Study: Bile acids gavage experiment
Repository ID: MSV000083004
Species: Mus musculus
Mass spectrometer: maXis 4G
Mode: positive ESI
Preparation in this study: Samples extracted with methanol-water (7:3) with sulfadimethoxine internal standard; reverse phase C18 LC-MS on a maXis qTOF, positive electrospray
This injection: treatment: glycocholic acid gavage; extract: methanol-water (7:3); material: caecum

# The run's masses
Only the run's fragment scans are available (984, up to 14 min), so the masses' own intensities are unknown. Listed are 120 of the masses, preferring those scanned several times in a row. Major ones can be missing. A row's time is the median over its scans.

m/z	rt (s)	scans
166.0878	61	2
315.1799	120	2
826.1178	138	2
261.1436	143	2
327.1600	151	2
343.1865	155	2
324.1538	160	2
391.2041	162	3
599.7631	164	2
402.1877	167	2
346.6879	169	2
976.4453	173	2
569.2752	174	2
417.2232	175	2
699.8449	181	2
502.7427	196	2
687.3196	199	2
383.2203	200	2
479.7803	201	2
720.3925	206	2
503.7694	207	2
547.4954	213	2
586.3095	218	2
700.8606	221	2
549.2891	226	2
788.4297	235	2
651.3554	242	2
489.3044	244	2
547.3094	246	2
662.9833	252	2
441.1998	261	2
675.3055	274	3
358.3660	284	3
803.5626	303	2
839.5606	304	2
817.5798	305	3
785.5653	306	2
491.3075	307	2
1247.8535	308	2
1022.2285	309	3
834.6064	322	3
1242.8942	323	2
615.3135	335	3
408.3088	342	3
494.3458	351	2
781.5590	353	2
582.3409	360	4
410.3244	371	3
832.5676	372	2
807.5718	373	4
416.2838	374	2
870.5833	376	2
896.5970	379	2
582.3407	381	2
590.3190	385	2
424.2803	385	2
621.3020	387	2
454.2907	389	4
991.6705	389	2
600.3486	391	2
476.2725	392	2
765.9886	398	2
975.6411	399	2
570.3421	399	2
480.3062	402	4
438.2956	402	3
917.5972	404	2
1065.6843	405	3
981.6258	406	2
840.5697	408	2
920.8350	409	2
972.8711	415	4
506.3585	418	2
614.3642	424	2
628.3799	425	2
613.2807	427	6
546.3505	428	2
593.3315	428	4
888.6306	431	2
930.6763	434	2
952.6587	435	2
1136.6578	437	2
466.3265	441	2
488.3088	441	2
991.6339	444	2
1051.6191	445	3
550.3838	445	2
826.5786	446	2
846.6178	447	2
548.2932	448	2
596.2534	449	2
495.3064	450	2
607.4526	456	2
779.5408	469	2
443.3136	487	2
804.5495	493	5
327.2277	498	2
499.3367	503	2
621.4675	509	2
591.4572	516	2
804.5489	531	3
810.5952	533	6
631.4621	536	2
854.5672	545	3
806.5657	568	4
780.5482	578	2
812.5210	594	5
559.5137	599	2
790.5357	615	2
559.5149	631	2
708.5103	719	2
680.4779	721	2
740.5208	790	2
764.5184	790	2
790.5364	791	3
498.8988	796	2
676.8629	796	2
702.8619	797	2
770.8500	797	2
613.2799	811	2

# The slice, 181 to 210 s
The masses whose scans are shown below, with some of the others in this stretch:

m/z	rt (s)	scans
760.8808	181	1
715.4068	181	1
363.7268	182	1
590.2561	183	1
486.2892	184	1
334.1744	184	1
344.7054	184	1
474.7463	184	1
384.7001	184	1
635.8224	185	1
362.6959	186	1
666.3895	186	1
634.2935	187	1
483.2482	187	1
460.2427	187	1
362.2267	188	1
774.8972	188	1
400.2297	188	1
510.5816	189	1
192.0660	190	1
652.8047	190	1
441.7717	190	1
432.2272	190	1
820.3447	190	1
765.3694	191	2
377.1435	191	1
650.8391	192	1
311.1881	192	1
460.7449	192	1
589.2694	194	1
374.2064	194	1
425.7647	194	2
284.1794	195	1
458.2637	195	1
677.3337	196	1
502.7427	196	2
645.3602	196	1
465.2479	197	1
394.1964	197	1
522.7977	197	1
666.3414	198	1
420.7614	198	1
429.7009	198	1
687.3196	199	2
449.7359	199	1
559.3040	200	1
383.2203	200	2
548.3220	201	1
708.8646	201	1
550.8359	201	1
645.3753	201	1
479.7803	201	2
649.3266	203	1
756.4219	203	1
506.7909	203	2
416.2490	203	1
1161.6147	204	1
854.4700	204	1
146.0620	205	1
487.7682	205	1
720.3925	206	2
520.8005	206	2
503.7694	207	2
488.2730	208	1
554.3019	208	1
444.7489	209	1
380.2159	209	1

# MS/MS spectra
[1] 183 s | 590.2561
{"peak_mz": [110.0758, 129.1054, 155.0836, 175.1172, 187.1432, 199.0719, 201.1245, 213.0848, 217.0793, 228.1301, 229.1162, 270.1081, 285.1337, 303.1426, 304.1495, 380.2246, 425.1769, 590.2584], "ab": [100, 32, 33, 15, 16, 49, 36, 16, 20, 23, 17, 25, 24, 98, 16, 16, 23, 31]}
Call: C26H36N7O9+; most likely C26H35N7O9 as [M+H]+. No structure assigned. Estimated probability 0.88. Class: Polypeptides. A better scan would help confirm this.
Chance of each structure for C26H35N7O9 [M+H]+: 0.17 CC(NC(=O)C(CO)NC(=O)C(N)CCC(=O)O)C(=O)NC(Cc1cnc[nH]1)C(=O)NC(Cc1ccccc1)C(=O)O (in silico); 0.83 something else

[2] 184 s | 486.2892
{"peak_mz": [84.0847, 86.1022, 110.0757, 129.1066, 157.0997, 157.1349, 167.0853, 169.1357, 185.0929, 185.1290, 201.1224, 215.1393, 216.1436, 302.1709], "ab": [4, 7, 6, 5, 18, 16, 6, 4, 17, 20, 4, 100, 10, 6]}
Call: C22H40N5O7+; most likely C22H39N5O7 as [M+H]+. No structure assigned. A better scan would help confirm this. Estimated probability 0.82.

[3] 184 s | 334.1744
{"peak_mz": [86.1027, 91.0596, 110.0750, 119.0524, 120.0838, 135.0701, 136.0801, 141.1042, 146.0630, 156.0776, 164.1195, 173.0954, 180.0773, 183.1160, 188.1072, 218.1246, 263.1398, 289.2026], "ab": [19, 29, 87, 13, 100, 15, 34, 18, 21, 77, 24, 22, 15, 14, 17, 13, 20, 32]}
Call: Best ion formula, uncertain: C17H24N3O4+. Another ion of the same compound would help confirm this. Much of the strong signal is not assigned to this ion.

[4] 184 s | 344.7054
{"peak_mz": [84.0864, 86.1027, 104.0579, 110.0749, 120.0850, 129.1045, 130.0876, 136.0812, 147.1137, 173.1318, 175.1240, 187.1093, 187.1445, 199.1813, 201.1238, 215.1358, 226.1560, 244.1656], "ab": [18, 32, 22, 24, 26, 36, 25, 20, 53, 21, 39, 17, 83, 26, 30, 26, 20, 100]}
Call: No formula scored well. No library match.

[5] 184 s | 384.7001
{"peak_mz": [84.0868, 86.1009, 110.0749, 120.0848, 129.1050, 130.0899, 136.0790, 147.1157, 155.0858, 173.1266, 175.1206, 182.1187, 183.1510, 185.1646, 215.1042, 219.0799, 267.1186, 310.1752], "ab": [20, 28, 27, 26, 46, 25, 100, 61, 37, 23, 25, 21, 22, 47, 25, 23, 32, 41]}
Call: By mass alone: 155.0858 C12H11+. No formula scored well. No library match.

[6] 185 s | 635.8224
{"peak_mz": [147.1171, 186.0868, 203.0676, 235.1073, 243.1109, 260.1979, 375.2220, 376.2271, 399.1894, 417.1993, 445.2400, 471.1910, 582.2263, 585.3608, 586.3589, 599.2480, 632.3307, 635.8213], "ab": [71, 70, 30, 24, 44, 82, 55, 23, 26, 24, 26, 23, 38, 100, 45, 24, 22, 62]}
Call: By mass alone: 147.1171 C11H15+. No formula scored well. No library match.

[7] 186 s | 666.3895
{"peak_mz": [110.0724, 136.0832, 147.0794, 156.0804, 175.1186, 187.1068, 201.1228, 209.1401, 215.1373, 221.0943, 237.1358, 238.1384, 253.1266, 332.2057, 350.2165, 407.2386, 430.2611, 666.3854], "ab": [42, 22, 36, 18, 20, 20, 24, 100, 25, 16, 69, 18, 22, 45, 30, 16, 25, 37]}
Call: Best ion formula, uncertain: C30H52N9O8+. Estimated probability 0.54.

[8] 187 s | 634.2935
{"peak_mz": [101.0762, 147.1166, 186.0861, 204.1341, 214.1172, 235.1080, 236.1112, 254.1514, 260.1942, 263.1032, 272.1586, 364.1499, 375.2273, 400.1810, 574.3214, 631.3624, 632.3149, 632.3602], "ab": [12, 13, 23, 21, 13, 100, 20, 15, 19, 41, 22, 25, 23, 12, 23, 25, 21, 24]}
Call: By mass alone: 147.1166 C11H15+. No formula scored well. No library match.

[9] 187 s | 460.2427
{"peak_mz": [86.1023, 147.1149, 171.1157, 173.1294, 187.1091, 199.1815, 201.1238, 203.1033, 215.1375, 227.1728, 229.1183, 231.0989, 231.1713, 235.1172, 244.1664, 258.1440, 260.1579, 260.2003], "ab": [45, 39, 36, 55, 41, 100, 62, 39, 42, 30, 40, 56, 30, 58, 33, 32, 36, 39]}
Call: Best ion formula, uncertain: C24H34N3O6+. Another ion of the same compound would help confirm this. Estimated probability 0.54.

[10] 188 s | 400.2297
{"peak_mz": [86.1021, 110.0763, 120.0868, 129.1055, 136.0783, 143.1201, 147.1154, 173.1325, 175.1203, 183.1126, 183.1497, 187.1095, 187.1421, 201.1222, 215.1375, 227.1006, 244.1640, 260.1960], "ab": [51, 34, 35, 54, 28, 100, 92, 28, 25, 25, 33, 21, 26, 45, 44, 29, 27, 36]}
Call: By mass alone: 173.1325 C13H17+. No formula scored well. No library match.

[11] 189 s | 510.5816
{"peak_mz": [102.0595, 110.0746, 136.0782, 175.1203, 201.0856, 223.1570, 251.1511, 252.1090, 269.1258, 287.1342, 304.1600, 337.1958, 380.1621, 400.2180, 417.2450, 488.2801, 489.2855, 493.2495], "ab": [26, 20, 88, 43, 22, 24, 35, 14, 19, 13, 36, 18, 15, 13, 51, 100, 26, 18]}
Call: No formula scored well. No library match.

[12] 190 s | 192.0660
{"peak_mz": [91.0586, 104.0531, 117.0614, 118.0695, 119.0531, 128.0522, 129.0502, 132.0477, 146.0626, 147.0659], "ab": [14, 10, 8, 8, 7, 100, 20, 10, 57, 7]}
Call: Losses from the precursor: CH2O2 to 146.0626, CH2O2 + H2O to 128.0522. No formula scored well. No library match.

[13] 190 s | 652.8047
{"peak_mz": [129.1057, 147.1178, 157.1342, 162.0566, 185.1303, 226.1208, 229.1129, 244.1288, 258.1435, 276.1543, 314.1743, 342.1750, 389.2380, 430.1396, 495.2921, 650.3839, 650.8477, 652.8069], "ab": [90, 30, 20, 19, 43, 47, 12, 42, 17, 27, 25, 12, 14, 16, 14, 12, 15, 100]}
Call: By mass alone: 157.1342 C8H17N2O+, 147.1178 C11H15+. No formula scored well. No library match.

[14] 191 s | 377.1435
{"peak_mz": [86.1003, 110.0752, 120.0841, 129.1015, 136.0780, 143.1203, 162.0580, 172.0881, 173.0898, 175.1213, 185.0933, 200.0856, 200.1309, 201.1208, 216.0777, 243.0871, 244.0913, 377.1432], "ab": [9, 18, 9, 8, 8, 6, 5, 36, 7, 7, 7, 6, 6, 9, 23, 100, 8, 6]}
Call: Assigned ions: 216.0777 C11H10N3O2+, 185.0933 C8H13N2O3+, 172.0881 C10H10N3+, 129.1015 C6H13N2O+. [M+H]+ of C17H20N4O6; best candidate, uncertain: Riboflavin, Cc1cc2nc3c(=O)[nH]c(=O)nc-3n(CC(O)C(O)C(O)CO)c2cc1C. Estimated probability 0.58. Class: Pteridines and derivatives.
Chance of each structure for C17H20N4O6 [M+H]+: 0.58 Riboflavin, Cc1cc2nc3c(=O)[nH]c(=O)nc-3n(CC(O)C(O)C(O)CO)c2cc1C; 0.07 Cc1ccc2c(nc3c(=O)[nH]c(=O)nc-3n2CC(O)C(O)C(O)CO)c1C; 0.35 something else

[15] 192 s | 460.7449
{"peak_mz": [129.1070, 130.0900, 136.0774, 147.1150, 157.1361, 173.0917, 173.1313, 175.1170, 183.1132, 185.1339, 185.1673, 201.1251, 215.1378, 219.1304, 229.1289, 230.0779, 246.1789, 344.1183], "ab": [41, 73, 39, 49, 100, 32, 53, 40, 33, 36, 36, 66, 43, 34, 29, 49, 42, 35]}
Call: By mass alone: 173.0917 C7H13N2O3+. No formula scored well. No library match.

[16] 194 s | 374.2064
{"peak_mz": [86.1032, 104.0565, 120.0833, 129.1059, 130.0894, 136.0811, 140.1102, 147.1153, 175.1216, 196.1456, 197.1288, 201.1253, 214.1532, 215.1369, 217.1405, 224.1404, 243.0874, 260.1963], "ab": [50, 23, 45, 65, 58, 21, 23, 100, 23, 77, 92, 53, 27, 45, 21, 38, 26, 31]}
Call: No formula scored well. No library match.

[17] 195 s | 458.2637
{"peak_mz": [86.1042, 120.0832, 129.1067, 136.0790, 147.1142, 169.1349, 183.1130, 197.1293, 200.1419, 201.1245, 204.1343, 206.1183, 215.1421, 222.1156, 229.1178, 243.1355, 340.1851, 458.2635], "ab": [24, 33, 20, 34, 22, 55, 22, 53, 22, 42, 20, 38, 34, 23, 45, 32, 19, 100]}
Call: C25H36N3O5+; most likely C25H35N3O5 as [M+H]+. No structure assigned. A better scan would help confirm this. Estimated probability 0.77.
Chance of each structure for C25H35N3O5 [M+H]+: 0.11 O=C(CCc1ccc(O)c(O)c1)NCCCCNCCCNC(=O)CCc1cccc(O)c1 (in silico); 0.89 something else

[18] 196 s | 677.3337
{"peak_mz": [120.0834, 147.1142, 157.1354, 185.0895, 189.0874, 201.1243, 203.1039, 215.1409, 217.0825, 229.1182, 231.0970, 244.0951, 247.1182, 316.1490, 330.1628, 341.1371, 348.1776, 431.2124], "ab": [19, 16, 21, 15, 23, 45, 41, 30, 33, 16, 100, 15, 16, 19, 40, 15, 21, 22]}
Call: Best ion formula, uncertain: C28H49N6O13+. Estimated probability 0.56.
Chance of each structure for C28H48N6O13 [M+H]+: 0.20 CC(C)CC(N)C(=O)NC(CO)C(=O)NC(CCC(=O)O)C(=O)NC(C(=O)NC(CCC(=O)O)C(=O)NC(C(=O)O)C(C)O)C(C)C; 0.80 something else

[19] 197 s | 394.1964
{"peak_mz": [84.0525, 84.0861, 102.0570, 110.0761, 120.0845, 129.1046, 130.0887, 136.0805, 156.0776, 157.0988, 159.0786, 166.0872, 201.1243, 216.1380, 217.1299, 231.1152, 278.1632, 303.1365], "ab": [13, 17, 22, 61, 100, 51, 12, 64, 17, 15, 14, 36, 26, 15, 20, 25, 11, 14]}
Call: Losses from the precursor: C3H9NO2 to 303.1365. Composition C19H28N3O6+; not identified further. A better scan would help confirm this.

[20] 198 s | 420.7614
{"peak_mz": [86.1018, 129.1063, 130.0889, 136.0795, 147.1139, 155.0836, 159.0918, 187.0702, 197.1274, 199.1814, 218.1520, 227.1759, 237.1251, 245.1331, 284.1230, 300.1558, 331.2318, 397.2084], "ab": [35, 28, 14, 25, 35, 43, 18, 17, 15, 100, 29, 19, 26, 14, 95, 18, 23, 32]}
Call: By mass alone: 159.0918 C10H11N2+. No formula scored well. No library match.

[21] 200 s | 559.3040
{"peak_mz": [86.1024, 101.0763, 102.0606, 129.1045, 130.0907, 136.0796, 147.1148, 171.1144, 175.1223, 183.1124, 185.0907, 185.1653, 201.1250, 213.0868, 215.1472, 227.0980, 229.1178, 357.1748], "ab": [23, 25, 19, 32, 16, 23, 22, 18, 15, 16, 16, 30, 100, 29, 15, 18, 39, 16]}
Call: C24H43N6O9+; most likely C24H42N6O9 as [M+H]+. No structure assigned. A better scan would help confirm this. Estimated probability 0.82.
Chance of each structure for C24H42N6O9 [M+H]+: 0.12 CC(C)CC(NC(=O)C(N)CC(N)=O)C(=O)NC(CC(=O)O)C(=O)NC(C(=O)NC(C(=O)O)C(C)C)C(C)C (in silico); 0.88 something else

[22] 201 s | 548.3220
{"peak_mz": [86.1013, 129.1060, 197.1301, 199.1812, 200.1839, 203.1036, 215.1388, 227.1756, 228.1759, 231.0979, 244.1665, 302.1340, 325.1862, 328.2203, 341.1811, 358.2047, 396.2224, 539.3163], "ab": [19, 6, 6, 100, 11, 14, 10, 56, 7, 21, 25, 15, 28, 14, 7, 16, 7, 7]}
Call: Best ion formula, uncertain: C27H50NO8S+. This spectrum alone may not be enough to confirm it. Much of the strong signal is not assigned to this ion.

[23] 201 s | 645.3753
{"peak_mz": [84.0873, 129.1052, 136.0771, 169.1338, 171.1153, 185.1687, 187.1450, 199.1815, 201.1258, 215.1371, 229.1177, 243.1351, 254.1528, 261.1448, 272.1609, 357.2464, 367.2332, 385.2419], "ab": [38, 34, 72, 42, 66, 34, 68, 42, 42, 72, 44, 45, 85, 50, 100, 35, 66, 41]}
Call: C29H53N6O10+; most likely C29H52N6O10 as [M+H]+. No structure assigned. A better scan would help confirm this. Estimated probability 0.81.

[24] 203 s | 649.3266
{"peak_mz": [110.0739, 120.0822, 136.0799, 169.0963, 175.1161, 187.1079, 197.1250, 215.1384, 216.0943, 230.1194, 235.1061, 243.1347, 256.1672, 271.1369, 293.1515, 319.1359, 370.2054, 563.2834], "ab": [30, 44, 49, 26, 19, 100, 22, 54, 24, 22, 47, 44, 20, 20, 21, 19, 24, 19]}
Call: No formula scored well. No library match.

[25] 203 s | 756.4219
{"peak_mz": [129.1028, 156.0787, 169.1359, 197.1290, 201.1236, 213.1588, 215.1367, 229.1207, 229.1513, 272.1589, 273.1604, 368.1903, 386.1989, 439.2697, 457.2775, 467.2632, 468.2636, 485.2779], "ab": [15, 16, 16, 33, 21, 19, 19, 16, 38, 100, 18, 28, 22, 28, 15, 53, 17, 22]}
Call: By mass alone: 129.1028 C6H13N2O+. No formula scored well. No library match.

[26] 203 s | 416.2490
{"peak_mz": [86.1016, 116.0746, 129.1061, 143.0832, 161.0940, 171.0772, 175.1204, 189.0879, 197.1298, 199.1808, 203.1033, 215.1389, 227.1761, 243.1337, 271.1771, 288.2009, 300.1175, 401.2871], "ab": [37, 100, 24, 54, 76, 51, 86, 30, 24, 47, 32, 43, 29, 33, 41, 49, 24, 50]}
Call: No formula scored well. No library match.

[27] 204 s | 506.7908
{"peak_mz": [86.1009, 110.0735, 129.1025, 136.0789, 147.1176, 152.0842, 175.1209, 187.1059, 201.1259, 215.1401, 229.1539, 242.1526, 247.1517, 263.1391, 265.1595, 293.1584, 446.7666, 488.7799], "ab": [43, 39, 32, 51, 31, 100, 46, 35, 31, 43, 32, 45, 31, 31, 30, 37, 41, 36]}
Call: By mass alone: 147.1176 C11H15+, 129.1025 C6H13N2O+. No formula scored well. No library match.

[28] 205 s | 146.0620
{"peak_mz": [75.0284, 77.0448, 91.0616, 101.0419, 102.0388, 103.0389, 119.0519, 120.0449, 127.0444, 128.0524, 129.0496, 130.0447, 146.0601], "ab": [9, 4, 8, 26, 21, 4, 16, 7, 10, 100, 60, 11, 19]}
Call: Losses from the precursor: H2O to 128.0524, HCN to 119.0519, CH3NO to 101.0419. Best ion formula, uncertain: C6H12NOS+. This spectrum alone may not be enough to confirm it. Estimated probability 0.72.

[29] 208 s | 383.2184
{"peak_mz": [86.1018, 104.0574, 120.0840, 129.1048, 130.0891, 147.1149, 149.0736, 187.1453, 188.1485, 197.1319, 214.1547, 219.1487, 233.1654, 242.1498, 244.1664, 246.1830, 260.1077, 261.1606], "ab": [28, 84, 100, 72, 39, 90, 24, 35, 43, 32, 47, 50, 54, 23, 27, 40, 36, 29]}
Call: No formula scored well. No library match.

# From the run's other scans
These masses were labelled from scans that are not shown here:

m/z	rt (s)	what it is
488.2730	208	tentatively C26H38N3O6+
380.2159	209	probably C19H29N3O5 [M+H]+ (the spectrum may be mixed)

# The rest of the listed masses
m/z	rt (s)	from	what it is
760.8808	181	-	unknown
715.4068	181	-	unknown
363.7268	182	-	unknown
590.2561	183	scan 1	probably C26H35N7O9 [M+H]+
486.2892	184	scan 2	probably C22H39N5O7 [M+H]+
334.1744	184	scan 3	tentatively C17H24N3O4+ (the spectrum may be mixed)
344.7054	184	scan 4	unknown
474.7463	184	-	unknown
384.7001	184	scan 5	unknown
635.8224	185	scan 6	unknown
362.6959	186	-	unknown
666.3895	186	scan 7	tentatively C30H52N9O8+
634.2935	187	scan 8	unknown
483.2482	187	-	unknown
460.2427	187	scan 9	tentatively C24H34N3O6+
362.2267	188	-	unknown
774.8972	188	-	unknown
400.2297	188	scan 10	unknown
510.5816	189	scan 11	unknown
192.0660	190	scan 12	unknown
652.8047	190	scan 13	unknown
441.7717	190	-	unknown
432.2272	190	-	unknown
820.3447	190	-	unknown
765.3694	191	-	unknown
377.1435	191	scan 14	tentatively Riboflavin, C17H20N4O6 [M+H]+
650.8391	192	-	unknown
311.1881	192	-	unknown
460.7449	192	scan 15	unknown
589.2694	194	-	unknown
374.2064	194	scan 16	unknown
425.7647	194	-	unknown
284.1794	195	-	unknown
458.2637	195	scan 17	probably C25H35N3O5 [M+H]+
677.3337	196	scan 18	tentatively C28H49N6O13+
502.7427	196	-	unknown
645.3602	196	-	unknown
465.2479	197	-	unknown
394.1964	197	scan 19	probably C19H28N3O6+
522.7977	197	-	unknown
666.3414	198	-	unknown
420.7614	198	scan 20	unknown
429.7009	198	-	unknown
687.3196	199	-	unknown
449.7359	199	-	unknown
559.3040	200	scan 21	probably C24H42N6O9 [M+H]+
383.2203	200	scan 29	unknown
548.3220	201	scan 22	tentatively C27H50NO8S+ (the spectrum may be mixed)
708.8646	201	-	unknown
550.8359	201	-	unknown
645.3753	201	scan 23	probably C29H52N6O10 [M+H]+
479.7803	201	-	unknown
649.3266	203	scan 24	unknown
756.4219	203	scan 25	unknown
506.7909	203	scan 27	unknown
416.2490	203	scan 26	unknown
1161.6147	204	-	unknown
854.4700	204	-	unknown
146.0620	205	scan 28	tentatively C6H12NOS+
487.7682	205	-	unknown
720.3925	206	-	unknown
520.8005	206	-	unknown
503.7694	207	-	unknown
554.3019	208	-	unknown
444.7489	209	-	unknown